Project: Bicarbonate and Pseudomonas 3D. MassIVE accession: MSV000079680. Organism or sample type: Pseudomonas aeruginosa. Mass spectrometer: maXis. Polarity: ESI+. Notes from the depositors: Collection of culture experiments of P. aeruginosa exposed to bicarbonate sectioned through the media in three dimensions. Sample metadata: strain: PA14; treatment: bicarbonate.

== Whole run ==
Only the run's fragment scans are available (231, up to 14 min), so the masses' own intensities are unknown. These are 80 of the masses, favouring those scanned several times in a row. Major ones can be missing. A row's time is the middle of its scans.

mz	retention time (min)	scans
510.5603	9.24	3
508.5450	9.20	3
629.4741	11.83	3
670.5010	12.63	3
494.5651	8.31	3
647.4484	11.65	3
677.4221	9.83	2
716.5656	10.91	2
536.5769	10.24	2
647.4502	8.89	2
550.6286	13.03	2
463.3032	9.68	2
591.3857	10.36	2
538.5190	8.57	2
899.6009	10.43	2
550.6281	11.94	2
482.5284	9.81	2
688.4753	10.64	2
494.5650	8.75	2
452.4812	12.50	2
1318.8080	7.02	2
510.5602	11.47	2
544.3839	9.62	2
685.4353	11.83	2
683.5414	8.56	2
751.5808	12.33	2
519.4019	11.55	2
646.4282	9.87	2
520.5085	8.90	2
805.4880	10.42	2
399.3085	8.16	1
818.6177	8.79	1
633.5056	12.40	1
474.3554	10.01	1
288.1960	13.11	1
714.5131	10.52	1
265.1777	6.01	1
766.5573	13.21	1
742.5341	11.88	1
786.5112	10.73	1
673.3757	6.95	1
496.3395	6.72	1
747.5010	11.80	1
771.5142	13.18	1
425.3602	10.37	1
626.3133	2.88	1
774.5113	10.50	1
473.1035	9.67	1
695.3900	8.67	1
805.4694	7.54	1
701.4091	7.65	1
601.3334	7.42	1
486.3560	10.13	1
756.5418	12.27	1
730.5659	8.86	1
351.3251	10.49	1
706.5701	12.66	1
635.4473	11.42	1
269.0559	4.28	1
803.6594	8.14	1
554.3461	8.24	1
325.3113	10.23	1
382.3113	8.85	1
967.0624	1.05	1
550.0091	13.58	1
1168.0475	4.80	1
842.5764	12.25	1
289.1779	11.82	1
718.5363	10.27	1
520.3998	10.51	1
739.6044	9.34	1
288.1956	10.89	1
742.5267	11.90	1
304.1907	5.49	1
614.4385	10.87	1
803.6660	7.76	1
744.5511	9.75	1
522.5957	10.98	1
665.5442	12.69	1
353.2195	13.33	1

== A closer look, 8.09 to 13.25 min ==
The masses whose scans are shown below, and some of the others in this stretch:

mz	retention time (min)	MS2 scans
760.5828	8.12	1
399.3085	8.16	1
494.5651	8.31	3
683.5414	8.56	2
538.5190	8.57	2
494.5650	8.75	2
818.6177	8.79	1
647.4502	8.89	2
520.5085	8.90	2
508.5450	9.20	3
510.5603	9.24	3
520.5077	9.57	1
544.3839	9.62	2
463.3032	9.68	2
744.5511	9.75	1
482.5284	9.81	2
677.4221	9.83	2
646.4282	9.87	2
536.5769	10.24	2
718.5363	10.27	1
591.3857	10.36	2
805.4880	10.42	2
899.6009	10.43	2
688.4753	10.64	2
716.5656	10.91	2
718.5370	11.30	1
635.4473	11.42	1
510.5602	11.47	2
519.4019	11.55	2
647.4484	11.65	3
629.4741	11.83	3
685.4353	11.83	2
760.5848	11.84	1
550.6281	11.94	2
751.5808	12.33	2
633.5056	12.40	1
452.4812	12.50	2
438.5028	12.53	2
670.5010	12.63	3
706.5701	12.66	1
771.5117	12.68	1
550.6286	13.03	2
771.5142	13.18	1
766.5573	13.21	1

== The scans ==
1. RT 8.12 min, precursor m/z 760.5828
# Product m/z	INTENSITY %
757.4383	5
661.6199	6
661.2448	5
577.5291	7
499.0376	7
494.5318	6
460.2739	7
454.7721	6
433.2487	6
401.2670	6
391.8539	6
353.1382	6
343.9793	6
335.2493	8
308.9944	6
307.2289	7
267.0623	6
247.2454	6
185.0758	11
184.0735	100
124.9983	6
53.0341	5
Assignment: [M+H]+ of PC 34:1, C42H82NO8P (rule-based lipid annotation). Only the total of carbons and double bonds is known.
Peaks:
494.5318: C33H68NO+
267.0623: C9H16O7P+
184.0735: C5H15NO4P+

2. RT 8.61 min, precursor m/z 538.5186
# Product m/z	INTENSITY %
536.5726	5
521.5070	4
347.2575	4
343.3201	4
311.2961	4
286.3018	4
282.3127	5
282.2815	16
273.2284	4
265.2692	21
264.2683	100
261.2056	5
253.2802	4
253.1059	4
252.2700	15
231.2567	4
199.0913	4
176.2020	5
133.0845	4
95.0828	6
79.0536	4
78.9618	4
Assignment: ceramide; Cer 18:1;O2/16:0; C34H67NO3; [M+H]+.
Peaks:
343.3201: C21H43O3+
311.2961: C20H39O2+
264.2683: C18H34N+
252.2700: C17H34N+
79.0536: C6H7+

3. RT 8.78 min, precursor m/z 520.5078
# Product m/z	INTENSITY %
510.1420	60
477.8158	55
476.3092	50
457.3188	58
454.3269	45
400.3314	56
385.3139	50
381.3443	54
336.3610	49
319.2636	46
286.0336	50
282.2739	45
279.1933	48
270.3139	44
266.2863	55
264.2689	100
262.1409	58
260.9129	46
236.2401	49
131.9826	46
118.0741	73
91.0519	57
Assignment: [M+H-H2O]+ of Cer 18:1;O2/16:0, C34H67NO3 (rule-based lipid annotation).
Peaks:
336.3610: C23H46N+
270.3139: C18H40N+
264.2689: C18H34N+

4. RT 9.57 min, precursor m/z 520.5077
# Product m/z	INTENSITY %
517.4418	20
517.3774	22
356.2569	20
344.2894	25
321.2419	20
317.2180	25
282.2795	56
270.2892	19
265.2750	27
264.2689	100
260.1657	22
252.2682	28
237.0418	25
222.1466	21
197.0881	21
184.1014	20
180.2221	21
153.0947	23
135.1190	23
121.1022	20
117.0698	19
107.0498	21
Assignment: Fragments are those of a ceramide. Mass fits Cer 18:1;O2/16:0, C34H67NO3, as [M+H-H2O]+. Double-bond positions are not determined.
Peaks:
282.2795: C18H36NO+
264.2689: C18H34N+
252.2682: C17H34N+
121.1022: C9H13+
117.0698: C9H9+
107.0498: C7H7O+

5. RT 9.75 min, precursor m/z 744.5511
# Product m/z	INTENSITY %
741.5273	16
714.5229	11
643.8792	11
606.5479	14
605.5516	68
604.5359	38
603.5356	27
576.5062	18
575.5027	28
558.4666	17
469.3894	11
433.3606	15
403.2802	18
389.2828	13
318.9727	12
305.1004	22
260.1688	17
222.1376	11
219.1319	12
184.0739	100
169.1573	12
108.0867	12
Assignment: Tentative composition C41H79NO8P+. Estimated probability 0.75.
Peaks:
714.5229: C40H75O8P+•
606.5479: C38H72NO4+
605.5516: C39H73O4+
603.5356: C39H71O4+
576.5062: C33H71NO4P+
575.5027: C37H67O4+
558.4666: C32H65NO4P+
469.3894: C28H53O5+
184.0739: C5H15NO4P+
169.1573: C11H21O+

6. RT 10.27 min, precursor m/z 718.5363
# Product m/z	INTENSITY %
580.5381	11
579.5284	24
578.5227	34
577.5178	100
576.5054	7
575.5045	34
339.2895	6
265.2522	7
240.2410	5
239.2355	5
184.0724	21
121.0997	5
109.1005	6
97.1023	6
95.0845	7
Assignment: The ion is C39H77NO8P+. Estimated probability 1.00.
Peaks:
577.5178: C37H69O4+
575.5045: C37H67O4+
339.2895: C21H39O3+
265.2522: C18H33O+
239.2355: C16H31O+
184.0724: C5H15NO4P+
121.0997: C9H13+
109.1005: C8H13+
95.0845: C7H11+

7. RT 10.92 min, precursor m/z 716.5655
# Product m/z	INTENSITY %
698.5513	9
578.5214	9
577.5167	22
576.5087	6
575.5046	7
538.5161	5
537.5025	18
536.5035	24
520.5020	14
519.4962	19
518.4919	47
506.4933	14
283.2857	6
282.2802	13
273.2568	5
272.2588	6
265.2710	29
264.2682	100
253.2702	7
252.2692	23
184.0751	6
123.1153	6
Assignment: Level 3: C40H77NO9 | [M+H]+ | HexCer 34:1;O3 or isomer. Sum composition; the individual chains are not resolved.
Peaks:
536.5035: C34H66NO3+
520.5020: C38H64+•
518.4919: C34H64NO2+
506.4933: C33H64NO2+
282.2802: C18H36NO+
272.2588: C16H34NO2+
264.2682: C18H34N+
252.2692: C17H34N+
184.0751: C12H10NO+

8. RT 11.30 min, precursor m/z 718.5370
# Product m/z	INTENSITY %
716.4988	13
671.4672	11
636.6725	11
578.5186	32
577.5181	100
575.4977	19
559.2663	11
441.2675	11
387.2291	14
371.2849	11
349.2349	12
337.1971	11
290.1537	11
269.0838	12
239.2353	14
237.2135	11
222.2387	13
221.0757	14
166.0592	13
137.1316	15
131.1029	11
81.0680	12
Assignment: The ion is C39H77NO8P+. Estimated probability 0.96.
Peaks:
577.5181: C37H69O4+
349.2349: C21H33O4+
290.1537: C20H20NO+
239.2353: C16H31O+
137.1316: C10H17+

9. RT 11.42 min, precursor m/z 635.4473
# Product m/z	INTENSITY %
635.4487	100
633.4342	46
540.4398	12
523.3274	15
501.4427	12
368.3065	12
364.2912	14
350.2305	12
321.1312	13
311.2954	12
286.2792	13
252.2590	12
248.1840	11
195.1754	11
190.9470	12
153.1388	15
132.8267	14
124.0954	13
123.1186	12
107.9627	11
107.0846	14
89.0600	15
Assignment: Fragments with one fitting formula: 153.1388 C9H17N2+, 89.0600 C4H9O2+. Often a marker: 89.0600 (polyethylene glycol unit); isomers are possible.

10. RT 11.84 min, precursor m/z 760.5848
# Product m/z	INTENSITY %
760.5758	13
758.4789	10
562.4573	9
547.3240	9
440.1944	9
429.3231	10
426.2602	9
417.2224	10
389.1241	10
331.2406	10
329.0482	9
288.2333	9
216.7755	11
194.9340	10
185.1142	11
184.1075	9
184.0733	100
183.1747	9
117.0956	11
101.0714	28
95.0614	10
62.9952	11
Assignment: PC 34:1, C42H82NO8P, [M+H]+; phosphatidylcholine by its class-specific fragments. Sum composition; the individual chains are not resolved.
Peaks:
760.5758: C42H83NO8P+ (precursor)
562.4573: C31H65NO5P+
426.2602: C19H41NO7P+
288.2333: C19H30NO+
184.0733: C5H15NO4P+
183.1747: C12H23O+

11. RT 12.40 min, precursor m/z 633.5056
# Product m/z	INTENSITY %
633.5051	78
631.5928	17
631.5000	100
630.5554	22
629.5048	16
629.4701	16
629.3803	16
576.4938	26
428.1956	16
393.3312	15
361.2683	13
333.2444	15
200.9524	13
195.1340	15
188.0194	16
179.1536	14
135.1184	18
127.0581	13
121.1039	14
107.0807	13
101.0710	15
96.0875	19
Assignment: Fragments with one fitting formula: 107.0807 C3H11N2O2+, 101.0710 C4H9N2O+.

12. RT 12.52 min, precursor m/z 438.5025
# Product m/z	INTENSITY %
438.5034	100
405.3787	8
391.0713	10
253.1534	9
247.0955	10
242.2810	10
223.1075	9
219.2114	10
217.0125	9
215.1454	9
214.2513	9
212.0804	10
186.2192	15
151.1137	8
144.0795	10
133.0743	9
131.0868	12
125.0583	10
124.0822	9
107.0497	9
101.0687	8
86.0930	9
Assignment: Tentative composition C30H64N+. A better scan would help confirm this.

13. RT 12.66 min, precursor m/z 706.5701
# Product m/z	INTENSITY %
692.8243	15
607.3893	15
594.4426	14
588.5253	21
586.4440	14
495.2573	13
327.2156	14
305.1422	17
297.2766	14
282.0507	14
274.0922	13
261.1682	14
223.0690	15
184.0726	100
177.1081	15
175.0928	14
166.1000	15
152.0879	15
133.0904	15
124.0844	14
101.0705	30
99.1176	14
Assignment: Fragments with one fitting formula: 101.0705 C4H9N2O+, 99.1176 C7H15+.

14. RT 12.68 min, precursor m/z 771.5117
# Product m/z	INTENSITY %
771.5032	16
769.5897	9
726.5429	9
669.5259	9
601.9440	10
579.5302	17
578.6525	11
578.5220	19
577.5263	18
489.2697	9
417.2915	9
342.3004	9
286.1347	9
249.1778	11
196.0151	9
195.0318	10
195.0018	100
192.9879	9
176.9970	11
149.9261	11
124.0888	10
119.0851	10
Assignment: Fragments with one fitting formula: 119.0851 C9H11+.

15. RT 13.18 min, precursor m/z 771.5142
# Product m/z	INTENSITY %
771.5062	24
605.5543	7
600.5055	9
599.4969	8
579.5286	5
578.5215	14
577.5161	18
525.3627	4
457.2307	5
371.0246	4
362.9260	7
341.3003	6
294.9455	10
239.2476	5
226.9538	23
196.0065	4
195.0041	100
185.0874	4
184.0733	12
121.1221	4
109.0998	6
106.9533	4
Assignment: Ion C40H77NaO10P+, likely [M+Na]+ of C40H77O10P; structure open. Estimated probability 0.97. Class: Glycerophospholipids.
Peaks:
771.5062: C40H77NaO10P+ (precursor)
457.2307: C21H39NaO7P+
106.9533: CO4P+

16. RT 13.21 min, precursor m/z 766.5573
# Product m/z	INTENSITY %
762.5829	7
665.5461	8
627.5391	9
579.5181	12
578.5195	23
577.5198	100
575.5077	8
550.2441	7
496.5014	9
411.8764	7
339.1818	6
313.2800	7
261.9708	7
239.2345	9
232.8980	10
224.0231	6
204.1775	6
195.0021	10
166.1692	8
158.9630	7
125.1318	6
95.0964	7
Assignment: Elutes with scan 15, and the two masses fit one molecule, C40H77O10P, as [M+Na]+ there and [M+NH4]+ here. [M+NH4]+ of PG 34:1, C40H77O10P (rule-based lipid annotation).
Peaks:
665.5461: C37H78O7P+
577.5198: C37H69O4+
125.1318: C9H17+

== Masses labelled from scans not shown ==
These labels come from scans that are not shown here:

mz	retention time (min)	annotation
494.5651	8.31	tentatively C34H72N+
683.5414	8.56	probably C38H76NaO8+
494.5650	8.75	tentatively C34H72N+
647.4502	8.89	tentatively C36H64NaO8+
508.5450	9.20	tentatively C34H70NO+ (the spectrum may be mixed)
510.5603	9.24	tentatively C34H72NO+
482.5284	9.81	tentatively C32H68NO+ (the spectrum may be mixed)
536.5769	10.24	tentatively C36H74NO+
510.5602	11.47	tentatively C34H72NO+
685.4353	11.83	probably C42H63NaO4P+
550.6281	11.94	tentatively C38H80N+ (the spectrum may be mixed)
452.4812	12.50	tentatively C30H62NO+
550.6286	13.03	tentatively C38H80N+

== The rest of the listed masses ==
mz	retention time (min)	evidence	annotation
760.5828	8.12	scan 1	PC 34:1, C42H82NO8P [M+H]+
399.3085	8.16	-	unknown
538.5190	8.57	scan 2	Cer 18:1;O2/16:0, C34H67NO3 [M+H]+
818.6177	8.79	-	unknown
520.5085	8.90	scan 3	Cer 18:1;O2/16:0, C34H67NO3 [M+H-H2O]+
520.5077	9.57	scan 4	Cer 18:1;O2/16:0, C34H67NO3 [M+H-H2O]+
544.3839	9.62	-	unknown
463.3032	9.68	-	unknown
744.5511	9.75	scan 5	tentatively C41H79NO8P+
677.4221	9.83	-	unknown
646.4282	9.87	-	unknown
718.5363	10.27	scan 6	C39H77NO8P+
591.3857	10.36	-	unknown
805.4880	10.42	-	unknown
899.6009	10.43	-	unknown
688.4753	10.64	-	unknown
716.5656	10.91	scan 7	tentatively HexCer 34:1;O3 or an isomer, C40H77NO9 [M+H]+
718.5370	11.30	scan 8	C39H77NO8P+
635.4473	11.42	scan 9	unknown
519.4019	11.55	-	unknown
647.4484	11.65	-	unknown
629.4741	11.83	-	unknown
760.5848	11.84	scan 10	PC 34:1, C42H82NO8P [M+H]+
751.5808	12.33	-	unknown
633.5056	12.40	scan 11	unknown
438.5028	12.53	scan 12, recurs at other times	tentatively C30H64N+ (perhaps background, or a peak's tail)
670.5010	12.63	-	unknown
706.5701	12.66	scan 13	unknown
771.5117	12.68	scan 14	unknown
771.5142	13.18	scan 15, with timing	probably [M+Na]+ of the molecule that gives 766.5573 (PG 34:1 or its isomer BMP)
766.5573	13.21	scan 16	PG 34:1 or its isomer BMP, C40H77O10P [M+NH4]+

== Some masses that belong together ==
- At 13.21 min, 2 masses probably come from one molecule, PG 34:1 or its isomer BMP (C40H77O10P): 766.5573 [M+NH4]+ and 771.5142 [M+Na]+.